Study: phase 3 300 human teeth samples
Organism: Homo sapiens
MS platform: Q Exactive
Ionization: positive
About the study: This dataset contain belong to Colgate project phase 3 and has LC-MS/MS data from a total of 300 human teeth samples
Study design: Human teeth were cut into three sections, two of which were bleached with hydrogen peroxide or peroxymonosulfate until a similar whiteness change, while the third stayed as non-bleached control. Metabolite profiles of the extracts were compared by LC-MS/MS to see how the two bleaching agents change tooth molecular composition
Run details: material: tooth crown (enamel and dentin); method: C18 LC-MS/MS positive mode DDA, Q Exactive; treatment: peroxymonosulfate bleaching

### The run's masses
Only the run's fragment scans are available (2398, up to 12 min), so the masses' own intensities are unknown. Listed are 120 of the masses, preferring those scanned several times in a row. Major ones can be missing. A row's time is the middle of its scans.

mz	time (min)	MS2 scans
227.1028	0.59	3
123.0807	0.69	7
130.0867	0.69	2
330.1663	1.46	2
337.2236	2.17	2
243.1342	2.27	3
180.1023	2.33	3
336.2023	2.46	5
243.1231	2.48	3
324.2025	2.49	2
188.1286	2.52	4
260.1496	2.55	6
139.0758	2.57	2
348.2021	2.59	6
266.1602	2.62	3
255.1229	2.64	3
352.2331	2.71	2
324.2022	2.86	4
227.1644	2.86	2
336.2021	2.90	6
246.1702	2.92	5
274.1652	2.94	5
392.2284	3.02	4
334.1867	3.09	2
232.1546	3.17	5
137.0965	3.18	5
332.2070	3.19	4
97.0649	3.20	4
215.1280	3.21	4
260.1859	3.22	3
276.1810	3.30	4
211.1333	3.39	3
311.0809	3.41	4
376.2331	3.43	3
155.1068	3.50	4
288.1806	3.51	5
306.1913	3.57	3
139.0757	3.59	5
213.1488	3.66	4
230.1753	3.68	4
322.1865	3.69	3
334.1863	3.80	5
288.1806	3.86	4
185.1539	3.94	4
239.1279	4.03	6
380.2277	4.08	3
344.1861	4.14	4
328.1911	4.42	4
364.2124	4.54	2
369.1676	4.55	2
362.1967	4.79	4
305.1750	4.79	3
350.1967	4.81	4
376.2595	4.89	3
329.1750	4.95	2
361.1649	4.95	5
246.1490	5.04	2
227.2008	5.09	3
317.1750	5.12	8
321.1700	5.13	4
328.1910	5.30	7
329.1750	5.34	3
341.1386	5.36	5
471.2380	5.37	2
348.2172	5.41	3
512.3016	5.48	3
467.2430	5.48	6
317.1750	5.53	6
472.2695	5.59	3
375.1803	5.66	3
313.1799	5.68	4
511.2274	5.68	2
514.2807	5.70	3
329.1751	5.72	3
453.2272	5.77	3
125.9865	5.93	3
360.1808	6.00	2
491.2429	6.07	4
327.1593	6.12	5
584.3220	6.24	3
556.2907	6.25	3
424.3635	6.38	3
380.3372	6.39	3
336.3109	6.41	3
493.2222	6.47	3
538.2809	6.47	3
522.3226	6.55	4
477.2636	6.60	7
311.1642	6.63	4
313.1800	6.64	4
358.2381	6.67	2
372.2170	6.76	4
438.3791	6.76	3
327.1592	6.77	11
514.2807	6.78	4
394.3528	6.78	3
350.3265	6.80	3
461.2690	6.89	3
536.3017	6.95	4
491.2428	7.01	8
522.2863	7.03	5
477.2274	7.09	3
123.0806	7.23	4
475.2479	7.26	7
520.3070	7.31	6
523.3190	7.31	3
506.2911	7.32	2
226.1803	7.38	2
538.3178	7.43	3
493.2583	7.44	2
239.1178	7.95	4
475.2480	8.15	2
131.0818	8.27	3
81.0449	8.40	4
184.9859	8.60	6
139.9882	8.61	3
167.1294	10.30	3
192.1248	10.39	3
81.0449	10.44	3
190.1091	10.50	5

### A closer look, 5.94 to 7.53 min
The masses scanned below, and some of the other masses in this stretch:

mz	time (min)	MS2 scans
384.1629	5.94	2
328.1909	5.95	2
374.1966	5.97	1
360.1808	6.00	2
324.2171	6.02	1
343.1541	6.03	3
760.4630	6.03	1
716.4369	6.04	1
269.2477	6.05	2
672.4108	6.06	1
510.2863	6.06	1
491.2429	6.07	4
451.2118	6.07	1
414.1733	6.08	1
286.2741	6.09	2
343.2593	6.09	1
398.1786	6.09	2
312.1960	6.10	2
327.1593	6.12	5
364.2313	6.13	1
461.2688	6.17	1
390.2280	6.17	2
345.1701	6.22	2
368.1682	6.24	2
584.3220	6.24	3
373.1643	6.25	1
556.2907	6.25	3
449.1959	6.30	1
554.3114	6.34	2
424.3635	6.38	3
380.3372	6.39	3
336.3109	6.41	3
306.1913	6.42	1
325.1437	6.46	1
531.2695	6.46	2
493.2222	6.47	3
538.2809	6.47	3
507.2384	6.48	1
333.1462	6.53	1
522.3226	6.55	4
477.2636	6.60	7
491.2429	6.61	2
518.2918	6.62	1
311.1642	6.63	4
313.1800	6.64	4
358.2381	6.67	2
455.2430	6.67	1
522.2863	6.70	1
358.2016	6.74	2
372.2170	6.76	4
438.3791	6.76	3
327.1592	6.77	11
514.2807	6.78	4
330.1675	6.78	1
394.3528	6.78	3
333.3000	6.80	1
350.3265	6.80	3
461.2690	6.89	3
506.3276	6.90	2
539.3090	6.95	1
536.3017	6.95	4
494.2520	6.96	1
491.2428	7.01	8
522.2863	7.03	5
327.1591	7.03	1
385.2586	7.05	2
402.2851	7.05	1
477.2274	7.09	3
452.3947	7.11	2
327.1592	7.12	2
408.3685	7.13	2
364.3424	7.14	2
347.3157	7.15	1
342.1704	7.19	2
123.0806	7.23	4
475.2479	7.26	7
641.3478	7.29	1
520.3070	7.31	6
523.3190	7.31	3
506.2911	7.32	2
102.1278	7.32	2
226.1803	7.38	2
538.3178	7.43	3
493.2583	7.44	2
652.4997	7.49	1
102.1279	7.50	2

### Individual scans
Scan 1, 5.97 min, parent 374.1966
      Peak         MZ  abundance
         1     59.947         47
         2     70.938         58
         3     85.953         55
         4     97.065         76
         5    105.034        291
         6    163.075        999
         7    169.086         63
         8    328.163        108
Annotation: Ion formula C21H28NO5+; adduct and structure open.
Peak assignments: 97.065 C6H9O+; 105.034 C7H5O+; 163.075 C10H11O2+; 169.086 C9H13O3+

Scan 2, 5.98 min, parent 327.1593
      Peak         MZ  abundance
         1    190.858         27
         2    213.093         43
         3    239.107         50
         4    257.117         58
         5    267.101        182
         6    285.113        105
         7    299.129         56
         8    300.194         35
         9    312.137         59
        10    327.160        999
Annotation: Ion formula C20H23O4+; adduct and structure open.
Peak assignments: 239.107 C16H15O2+; 257.117 C16H17O3+; 267.101 C17H15O3+; 285.113 C17H17O4+; 299.129 C18H19O4+; 312.137 C19H20O4+•; 327.160 precursor

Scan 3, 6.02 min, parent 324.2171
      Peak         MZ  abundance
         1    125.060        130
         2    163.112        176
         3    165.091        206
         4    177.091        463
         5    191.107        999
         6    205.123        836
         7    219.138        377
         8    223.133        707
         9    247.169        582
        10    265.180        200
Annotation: Ion formula C18H30NO4+; adduct and structure open.
Peak assignments: 125.060 C7H9O2+; 163.112 C11H15O+; 165.091 C10H13O2+; 177.091 C11H13O2+; 191.107 C12H15O2+; 205.123 C13H17O2+; 219.138 C14H19O2+; 223.133 C13H19O3+; 247.169 C16H23O2+; 265.180 C16H25O3+

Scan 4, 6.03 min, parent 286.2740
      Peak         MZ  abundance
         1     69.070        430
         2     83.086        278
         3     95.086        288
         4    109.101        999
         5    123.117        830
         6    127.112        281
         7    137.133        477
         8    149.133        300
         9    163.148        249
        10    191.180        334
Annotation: C17H36NO2+; most likely C17H32O2 as [M+NH4]+. No structure assigned.
Peak assignments: 69.070 C5H9+; 83.086 C6H11+; 95.086 C7H11+; 109.101 C8H13+; 123.117 C9H15+; 127.112 C8H15O+; 137.133 C10H17+; 149.133 C11H17+; 191.180 C14H23+

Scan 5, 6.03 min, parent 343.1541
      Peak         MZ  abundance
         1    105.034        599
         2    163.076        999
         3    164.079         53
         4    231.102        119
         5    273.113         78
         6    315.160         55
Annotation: Ion formula C20H23O5+; adduct and structure open. Class: Benzene and substituted derivatives.
Peak assignments: 105.034 C7H5O+; 163.076 C10H11O2+; 231.102 C14H15O3+; 273.113 C16H17O4+; 315.160 C19H23O4+

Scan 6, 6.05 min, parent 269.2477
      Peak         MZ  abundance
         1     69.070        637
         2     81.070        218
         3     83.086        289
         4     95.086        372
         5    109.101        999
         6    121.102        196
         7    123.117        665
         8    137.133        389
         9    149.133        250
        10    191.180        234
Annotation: Appears at about the same time as scan 4, and the two masses fit one molecule, C17H32O2, as [M+NH4]+ there and [M+H]+ here. The ion is then C17H33O2+.
Possible structures for C17H32O2 [M+H]+ (probability): CC(O)CC1C(C)(O)CCC2C(C)(C)CCCC21C (0.16); something else (0.84)
Peak assignments: 69.070 C5H9+; 81.070 C6H9+; 83.086 C6H11+; 95.086 C7H11+; 109.101 C8H13+; 121.102 C9H13+; 123.117 C9H15+; 137.133 C10H17+; 191.180 C14H23+

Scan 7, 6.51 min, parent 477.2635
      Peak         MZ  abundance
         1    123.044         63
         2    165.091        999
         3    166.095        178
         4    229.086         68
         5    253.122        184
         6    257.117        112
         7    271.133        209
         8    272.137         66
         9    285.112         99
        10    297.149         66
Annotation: Fragments with one fitting formula: 123.044 C7H7O2+. Tentative formulas, best first: C22H41N2O7S+ 0.09. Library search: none.

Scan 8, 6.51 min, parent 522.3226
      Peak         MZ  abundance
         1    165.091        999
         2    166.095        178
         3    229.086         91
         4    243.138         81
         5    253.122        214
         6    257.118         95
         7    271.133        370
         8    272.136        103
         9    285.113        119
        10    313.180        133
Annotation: Best ion formula, uncertain: C32H44NO5+. This scan alone may not settle the call.
Peak assignments: 165.091 C10H13O2+; 229.086 C14H13O3+; 243.138 C16H19O2+; 253.122 C17H17O2+; 257.118 C16H17O3+; 271.133 C17H19O3+; 285.113 C17H17O4+; 313.180 C20H25O3+

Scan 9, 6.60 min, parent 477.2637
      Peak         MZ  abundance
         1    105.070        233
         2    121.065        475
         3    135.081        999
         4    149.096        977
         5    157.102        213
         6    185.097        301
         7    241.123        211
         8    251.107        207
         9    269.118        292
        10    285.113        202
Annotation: Tentative formulas, best first: C30H37O5+ 0.87; C22H41N2O7S+ 0.08. Assuming C30H37O5+: peaks explained: 285.113 C17H17O4+, 269.118 C17H17O3+, 251.107 C17H15O2+, 241.123 C16H17O2+, 185.097 C13H13O+, 157.102 C12H13+, 149.096 C10H13O+, 135.081 C9H11O+, 121.065 C8H9O+, 105.070 C8H9+. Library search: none.

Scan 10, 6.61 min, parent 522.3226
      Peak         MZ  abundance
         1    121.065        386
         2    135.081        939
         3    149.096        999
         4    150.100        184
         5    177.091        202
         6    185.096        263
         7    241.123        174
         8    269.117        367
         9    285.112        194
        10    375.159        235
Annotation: Best ion formula, uncertain: C32H44NO5+.
Peak assignments: 121.065 C8H9O+; 135.081 C9H11O+; 149.096 C10H13O+; 177.091 C11H13O2+; 185.096 C13H13O+; 241.123 C16H17O2+; 269.117 C17H17O3+; 285.112 C17H17O4+

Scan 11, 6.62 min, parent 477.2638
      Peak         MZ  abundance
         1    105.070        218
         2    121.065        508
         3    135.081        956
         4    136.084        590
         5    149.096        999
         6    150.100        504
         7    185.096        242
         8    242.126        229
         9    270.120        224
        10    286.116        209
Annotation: Fragments with one fitting formula: 149.096 C10H13O+, 135.081 C9H11O+, 121.065 C8H9O+, 105.070 C8H9+. No confident formula. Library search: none.

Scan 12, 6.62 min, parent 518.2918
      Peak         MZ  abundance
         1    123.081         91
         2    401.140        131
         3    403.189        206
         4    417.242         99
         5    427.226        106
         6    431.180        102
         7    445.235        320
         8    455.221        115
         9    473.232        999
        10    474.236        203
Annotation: No confident formula. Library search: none.

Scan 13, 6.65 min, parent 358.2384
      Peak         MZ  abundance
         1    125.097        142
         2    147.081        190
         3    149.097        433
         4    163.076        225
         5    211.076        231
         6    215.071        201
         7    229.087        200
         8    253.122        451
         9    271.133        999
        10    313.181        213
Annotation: Precursor loses C2H7N to 313.181. Tentative formulas, best first: C22H32NO3+ 0.55. If right, neutral C22H31NO3, [M+H]+. Assuming C22H32NO3+: assigned product ions: 313.181 C20H25O3+, 271.133 C17H19O3+, 229.087 C14H13O3+, 215.071 C13H11O3+, 163.076 C10H11O2+, 149.097 C10H13O+, 147.081 C10H11O+, 125.097 C8H13O+. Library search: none.

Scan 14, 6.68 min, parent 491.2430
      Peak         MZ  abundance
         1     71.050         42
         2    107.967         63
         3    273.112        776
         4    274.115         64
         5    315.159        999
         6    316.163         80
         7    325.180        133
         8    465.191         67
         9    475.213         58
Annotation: Best ion formula, uncertain: C30H35O6+. This scan alone may not settle the call.
Possible structures for C30H34O6 [M+H]+ (probability): di-O-allylmangostin, C=CCOc1cc2oc3cc(OCC=C)c(OC)c(CC=C(C)C)c3c(=O)c2c(O)c1CC=C(C)C (0.29); something else (0.71)
Peak assignments: 71.050 C4H7O+; 273.112 C16H17O4+; 315.159 C19H23O4+; 325.180 C21H25O3+; 475.213 C29H31O6+

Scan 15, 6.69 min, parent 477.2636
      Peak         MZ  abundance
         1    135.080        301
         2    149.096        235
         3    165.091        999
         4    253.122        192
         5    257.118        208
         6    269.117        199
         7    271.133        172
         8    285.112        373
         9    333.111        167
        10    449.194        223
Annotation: No confident formula. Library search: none.

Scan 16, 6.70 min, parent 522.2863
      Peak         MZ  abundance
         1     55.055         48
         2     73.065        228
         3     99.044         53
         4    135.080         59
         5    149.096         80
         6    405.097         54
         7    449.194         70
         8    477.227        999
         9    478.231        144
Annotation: Precursor loses C2H7N to 477.227. Fragments with one fitting formula: 99.044 C5H7O2+, 73.065 C4H9O+. No confident formula. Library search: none.

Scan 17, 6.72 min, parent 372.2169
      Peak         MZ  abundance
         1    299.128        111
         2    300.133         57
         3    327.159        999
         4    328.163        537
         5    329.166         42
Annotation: Best ion formula, uncertain: C22H30NO4+.
Peak assignments: 299.128 C18H19O4+; 327.159 C20H23O4+

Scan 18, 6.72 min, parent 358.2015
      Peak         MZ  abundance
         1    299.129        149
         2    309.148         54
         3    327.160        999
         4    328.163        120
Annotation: Best ion formula, uncertain: C21H28NO4+.
Peak assignments: 299.129 C18H19O4+; 309.148 C20H21O3+; 327.160 C20H23O4+

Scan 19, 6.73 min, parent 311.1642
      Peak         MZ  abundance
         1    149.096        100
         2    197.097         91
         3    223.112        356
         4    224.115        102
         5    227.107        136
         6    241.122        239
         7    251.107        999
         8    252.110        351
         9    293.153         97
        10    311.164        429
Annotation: C20H23O3+; most likely C20H22O3 as [M+H]+. No structure assigned.
Possible structures for C20H22O3 [M+H]+ (probability): 3,6-dihydroxy-1,1,10-trimethyl-7-propan-2-ylanthracen-2-one, Cc1c2c(cc3cc(C(C)C)c(O)cc13)C(C)(C)C(=O)C(O)=C2 (0.12); CC(C)C1=CC2=CC=C3C(C)(C)C(=O)C=CC3(C)C2=C(O)C1=O (in silico) (0.03); something else (0.85)
Peak assignments: 149.096 C10H13O+; 197.097 C14H13O+; 223.112 C16H15O+; 227.107 C15H15O2+; 241.122 C16H17O2+; 251.107 C17H15O2+; 293.153 C20H21O2+; 311.164 precursor

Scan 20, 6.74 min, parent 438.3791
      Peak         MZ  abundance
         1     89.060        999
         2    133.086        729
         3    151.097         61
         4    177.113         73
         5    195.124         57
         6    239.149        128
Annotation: C23H52NO6+; most likely C23H48O6 as [M+NH4]+. No structure assigned. Class: Organooxygen compounds.
Possible structures for C23H48O6 [M+NH4]+ (probability): 2-[2-[2-[2-(2-tridecoxyethoxy)ethoxy]ethoxy]ethoxy]ethanol, CCCCCCCCCCCCCOCCOCCOCCOCCOCCO (0.13); CCCCCCCCCCCC(C)OCCOCCOCCOCCOCCO (in silico) (0.08); CCCCCCCC(CCCCC)OCCOCCOCCOCCOCCO (0.03); something else (0.76)
Peak assignments: 151.097 C6H15O4+; 195.124 C8H19O5+; 239.149 C10H23O6+

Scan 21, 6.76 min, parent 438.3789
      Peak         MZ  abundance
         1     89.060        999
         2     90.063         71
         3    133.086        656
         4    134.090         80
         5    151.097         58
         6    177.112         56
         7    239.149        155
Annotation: C23H52NO6+; most likely C23H48O6 as [M+NH4]+. No structure assigned. Class: Organooxygen compounds.
Possible structures for C23H48O6 [M+NH4]+ (probability): 2-[2-[2-[2-(2-tridecoxyethoxy)ethoxy]ethoxy]ethoxy]ethanol, CCCCCCCCCCCCCOCCOCCOCCOCCOCCO (0.13); CCCCCCCCCCCC(C)OCCOCCOCCOCCOCCO (in silico) (0.08); CCCCCCCC(CCCCC)OCCOCCOCCOCCOCCO (0.03); something else (0.76)
Peak assignments: 151.097 C6H15O4+; 239.149 C10H23O6+

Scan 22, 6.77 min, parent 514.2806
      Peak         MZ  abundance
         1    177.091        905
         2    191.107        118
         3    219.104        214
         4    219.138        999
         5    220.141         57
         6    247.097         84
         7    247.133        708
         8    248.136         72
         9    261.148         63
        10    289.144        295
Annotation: Best ion formula, uncertain: C29H40NO7+.
Peak assignments: 177.091 C11H13O2+; 191.107 C12H15O2+; 219.104 C16H13N+•; 219.138 C14H19O2+; 247.097 C14H15O4+; 247.133 C15H19O3+; 261.148 C16H21O3+; 289.144 C17H21O4+

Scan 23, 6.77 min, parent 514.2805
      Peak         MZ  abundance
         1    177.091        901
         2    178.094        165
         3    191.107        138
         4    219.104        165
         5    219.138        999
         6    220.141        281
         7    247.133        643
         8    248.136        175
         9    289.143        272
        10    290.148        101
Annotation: Likely C=C(C)C(=O)OCCOCCOc1ccc(C(C)(C)c2ccc(OCCOC(=O)C(=C)C)cc2)cc1 or a close isomer (C29H36O7, [M+NH4]+). This scan alone may not settle the call.
Possible structures for C29H36O7 [M+NH4]+ (probability): C=C(C)C(=O)OCCOCCOc1ccc(C(C)(C)c2ccc(OCCOC(=O)C(=C)C)cc2)cc1 (0.36); something else (0.64)
Peak assignments: 177.091 C11H13O2+; 191.107 C12H15O2+; 219.104 C16H13N+•; 219.138 C14H19O2+; 247.133 C15H19O3+; 289.143 C17H21O4+

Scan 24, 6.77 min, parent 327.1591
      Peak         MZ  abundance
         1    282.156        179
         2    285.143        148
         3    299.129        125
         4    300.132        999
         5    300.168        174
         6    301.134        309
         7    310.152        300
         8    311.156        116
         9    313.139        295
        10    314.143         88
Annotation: Likely metal adduct ion.

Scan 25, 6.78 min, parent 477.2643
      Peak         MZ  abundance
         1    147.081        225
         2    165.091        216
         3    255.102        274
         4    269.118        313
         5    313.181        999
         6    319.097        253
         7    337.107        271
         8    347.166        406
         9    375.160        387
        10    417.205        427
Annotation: No confident formula. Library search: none.

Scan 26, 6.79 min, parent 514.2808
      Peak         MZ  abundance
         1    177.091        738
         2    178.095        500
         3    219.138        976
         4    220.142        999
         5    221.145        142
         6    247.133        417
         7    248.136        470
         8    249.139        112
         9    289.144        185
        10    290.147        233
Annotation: Ion formula C29H40NO7+; adduct and structure open. This scan alone may not settle the call. Some main peaks are unassigned, so the spectrum may be mixed.

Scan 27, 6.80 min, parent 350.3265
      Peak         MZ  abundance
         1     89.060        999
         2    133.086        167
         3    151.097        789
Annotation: [M+NH4]+ of C19H40O4; a weak lead is 2-[2-(2-tridecoxyethoxy)ethoxy]ethanol, CCCCCCCCCCCCCOCCOCCOCCO or something close to it. Class: Organooxygen compounds.
Peak assignments: 151.097 C6H15O4+

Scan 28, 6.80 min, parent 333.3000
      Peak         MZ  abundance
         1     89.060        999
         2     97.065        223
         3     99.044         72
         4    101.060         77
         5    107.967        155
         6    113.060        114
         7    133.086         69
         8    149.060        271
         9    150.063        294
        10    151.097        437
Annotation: Elutes with scan 27, and the two masses fit one molecule, C19H40O4, as [M+NH4]+ there and [M+H]+ here. [M+H]+ of C19H40O4; a weak lead is 2-[2-(2-tridecoxyethoxy)ethoxy]ethanol, CCCCCCCCCCCCCOCCOCCOCCO or something close to it. Class: Organooxygen compounds.
Peak assignments: 97.065 C6H9O+; 99.044 C5H7O2+; 101.060 C5H9O2+; 113.060 C6H9O2+; 151.097 C6H15O4+

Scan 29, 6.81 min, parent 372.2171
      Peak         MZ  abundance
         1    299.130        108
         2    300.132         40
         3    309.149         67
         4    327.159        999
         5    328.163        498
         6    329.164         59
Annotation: Best ion formula, uncertain: C22H30NO4+.
Peak assignments: 309.149 C20H21O3+; 327.159 C20H23O4+

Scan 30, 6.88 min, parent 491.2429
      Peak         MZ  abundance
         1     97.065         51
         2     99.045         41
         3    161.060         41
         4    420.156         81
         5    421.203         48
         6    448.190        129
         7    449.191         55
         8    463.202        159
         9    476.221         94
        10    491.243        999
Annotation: Fragments with one fitting formula: 99.045 C5H7O2+, 97.065 C6H9O+. No confident formula. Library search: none.

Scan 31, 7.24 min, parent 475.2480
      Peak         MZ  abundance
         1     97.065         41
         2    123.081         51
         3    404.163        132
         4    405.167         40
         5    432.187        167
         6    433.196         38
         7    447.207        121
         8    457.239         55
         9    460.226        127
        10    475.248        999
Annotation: Precursor loses H2O to 457.239. Fragments with one fitting formula: 97.065 C6H9O+. No confident formula. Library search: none.

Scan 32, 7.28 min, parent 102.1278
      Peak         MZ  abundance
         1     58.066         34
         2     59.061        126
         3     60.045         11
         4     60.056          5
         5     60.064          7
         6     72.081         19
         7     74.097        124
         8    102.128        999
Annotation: Ion formula C6H16N+; adduct and structure open. Class: Organonitrogen compounds.
Peak assignments: 58.066 C3H8N+; 72.081 C4H10N+; 74.097 C4H12N+; 102.128 precursor

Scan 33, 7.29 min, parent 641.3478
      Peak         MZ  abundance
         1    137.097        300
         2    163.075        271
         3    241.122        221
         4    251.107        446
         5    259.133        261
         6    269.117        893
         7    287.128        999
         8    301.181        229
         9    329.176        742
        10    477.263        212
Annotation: Fragments with one fitting formula: 137.097 C9H13O+. Tentative formulas, best first: C40H49O7+ 0.43. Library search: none.

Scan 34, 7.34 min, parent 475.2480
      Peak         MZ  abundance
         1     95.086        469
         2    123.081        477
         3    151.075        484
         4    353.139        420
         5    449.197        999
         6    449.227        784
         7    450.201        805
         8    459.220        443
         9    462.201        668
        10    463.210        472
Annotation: Best ion formula, uncertain: C30H35O5+. This ion alone may not settle the call.

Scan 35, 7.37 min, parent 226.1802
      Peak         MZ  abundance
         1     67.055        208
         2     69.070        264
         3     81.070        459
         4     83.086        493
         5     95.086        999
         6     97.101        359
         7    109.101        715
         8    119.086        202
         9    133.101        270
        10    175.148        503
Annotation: Best ion formula, uncertain: C13H24NO2+.
Peak assignments: 67.055 C5H7+; 69.070 C5H9+; 81.070 C6H9+; 83.086 C6H11+; 95.086 C7H11+; 97.101 C7H13+; 109.101 C8H13+; 119.086 C9H11+; 133.101 C10H13+

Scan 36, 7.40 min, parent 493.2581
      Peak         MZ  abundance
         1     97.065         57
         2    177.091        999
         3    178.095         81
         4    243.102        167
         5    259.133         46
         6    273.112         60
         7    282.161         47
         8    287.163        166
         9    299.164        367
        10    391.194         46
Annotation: Best ion formula, uncertain: C30H37O6+.
Peak assignments: 97.065 C6H9O+; 177.091 C11H13O2+; 243.102 C15H15O3+; 259.133 C16H19O3+; 273.112 C16H17O4+; 287.163 C18H23O3+; 299.164 C19H23O3+

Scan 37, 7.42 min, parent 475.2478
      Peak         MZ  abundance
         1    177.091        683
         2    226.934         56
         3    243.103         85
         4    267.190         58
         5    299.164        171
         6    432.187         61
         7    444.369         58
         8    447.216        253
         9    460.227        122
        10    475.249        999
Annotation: Best ion formula, uncertain: C30H35O5+. This ion alone may not settle the call.
Peak assignments: 177.091 C11H13O2+; 243.103 C15H15O3+; 299.164 C19H23O3+; 447.216 C28H31O5+; 460.227 C29H32O5+•; 475.249 precursor

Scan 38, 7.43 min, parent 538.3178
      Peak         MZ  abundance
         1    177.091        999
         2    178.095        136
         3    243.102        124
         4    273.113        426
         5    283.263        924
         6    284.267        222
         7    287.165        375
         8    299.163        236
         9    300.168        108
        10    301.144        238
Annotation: No confident formula. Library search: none.

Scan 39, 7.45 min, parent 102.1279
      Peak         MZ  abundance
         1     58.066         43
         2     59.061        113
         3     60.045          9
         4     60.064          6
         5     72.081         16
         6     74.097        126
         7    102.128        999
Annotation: [M+H]+ of C6H15N, probably Triethylamine, CCN(CC)CC. Class: Organonitrogen compounds.
Possible structures for C6H15N [M+H]+ (probability): Triethylamine, CCN(CC)CC (0.79); something else (0.21)
Peak assignments: 58.066 C3H8N+; 72.081 C4H10N+; 74.097 C4H12N+; 102.128 precursor

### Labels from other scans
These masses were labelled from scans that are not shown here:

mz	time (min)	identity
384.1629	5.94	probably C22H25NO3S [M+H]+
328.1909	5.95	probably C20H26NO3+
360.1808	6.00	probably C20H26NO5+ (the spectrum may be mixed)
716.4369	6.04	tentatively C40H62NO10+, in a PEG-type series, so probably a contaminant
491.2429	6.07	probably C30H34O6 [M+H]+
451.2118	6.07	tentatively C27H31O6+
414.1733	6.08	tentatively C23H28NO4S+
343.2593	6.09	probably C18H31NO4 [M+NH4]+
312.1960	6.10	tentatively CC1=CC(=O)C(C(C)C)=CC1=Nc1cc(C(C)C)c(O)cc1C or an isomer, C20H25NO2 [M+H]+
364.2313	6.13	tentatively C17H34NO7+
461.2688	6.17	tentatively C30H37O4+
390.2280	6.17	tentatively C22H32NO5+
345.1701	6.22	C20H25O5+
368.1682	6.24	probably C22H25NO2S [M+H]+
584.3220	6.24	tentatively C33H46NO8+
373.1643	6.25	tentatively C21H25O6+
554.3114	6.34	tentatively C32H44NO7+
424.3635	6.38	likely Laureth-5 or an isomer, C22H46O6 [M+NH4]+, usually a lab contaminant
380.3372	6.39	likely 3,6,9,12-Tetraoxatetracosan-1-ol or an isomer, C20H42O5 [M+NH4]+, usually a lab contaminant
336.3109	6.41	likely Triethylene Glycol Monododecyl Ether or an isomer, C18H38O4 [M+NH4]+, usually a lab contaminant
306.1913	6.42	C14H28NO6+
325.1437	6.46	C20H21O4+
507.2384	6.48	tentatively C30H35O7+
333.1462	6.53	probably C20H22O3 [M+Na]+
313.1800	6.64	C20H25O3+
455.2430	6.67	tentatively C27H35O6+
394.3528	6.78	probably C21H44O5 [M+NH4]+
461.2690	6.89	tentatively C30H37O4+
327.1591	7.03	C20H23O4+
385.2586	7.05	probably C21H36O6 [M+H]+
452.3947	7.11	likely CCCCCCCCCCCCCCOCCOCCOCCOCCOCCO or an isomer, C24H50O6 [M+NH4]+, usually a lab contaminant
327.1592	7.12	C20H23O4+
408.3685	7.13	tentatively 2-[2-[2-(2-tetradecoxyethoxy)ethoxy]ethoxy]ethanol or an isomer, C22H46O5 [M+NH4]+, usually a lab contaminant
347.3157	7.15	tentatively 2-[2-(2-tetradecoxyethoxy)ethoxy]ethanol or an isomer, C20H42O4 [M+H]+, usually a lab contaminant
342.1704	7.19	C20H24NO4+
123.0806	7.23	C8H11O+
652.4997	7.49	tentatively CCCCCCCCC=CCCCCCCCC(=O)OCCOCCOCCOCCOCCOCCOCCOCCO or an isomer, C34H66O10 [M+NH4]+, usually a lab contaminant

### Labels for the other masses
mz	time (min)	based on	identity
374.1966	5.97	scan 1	C21H28NO5+
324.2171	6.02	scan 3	C18H30NO4+
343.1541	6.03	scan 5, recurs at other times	C20H23O5+ (perhaps background, or a peak's tail)
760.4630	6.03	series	likely an ethoxylated polymer, in a series with steps of C2H4O
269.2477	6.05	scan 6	probably C17H32O2 [M+H]+
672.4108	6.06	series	likely an ethoxylated polymer, in a series with steps of C2H4O
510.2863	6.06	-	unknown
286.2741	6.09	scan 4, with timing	probably [M+NH4]+ of the molecule that gives 269.2477 (C17H32O2)
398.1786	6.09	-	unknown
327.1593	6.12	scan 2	C20H23O4+
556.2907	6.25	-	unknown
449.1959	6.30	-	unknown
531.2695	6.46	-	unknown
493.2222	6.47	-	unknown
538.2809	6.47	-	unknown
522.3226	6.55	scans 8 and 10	tentatively C32H44NO5+
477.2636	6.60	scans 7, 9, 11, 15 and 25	unknown
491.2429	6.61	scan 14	tentatively C30H35O6+
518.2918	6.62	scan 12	unknown
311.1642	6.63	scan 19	probably C20H22O3 [M+H]+
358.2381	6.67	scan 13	unknown
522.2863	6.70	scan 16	unknown
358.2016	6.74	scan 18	tentatively C21H28NO4+
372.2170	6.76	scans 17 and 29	tentatively C22H30NO4+
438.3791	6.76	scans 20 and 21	probably C23H48O6 [M+NH4]+
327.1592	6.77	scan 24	probably a metal adduct ion
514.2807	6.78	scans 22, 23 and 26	likely C=C(C)C(=O)OCCOCCOc1ccc(C(C)(C)c2ccc(OCCOC(=O)C(=C)C)cc2)cc1 or an isomer, C29H36O7 [M+NH4]+, usually a lab contaminant
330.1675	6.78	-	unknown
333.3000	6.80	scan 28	tentatively 2-[2-(2-tridecoxyethoxy)ethoxy]ethanol or an isomer, C19H40O4 [M+H]+, usually a lab contaminant
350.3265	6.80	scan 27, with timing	probably [M+NH4]+ of the molecule that gives 333.3000 (tentatively 2-[2-(2-tridecoxyethoxy)ethoxy]ethanol or an isomer), usually a lab contaminant
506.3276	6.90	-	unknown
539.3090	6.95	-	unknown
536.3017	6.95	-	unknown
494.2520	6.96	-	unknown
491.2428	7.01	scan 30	unknown
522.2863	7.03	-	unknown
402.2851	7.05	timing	probably [M+NH4]+ of the molecule that gives 385.2586 (C21H36O6)
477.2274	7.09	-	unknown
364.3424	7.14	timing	probably [M+NH4]+ of the molecule that gives 347.3157 (tentatively 2-[2-(2-tetradecoxyethoxy)ethoxy]ethanol or an isomer), usually a lab contaminant
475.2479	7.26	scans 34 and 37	tentatively C30H35O5+
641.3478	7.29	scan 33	unknown
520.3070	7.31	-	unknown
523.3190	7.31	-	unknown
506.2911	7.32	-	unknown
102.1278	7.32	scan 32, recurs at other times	C6H16N+ (perhaps background, or a peak's tail)
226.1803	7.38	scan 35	tentatively C13H24NO2+
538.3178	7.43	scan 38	unknown
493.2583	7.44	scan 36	tentatively C30H37O6+
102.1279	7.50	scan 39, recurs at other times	likely Triethylamine, C6H15N [M+H]+, usually a lab contaminant (perhaps background, or a peak's tail)

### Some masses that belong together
- At 6.05 min, 2 masses probably come from one molecule, C17H32O2: 269.2477 [M+H]+ and 286.2741 [M+NH4]+.
- At 6.80 min, 2 masses probably come from one molecule, tentatively 2-[2-(2-tridecoxyethoxy)ethoxy]ethanol or an isomer (C19H40O4), usually a lab contaminant: 333.3000 [M+H]+ and 350.3265 [M+NH4]+.
- At 7.05 min, 2 masses probably come from one molecule, C21H36O6: 385.2586 [M+H]+ and 402.2851 [M+NH4]+.
- At 7.15 min, 2 masses probably come from one molecule, tentatively 2-[2-(2-tetradecoxyethoxy)ethoxy]ethanol or an isomer (C20H42O4), usually a lab contaminant: 347.3157 [M+H]+ and 364.3424 [M+NH4]+.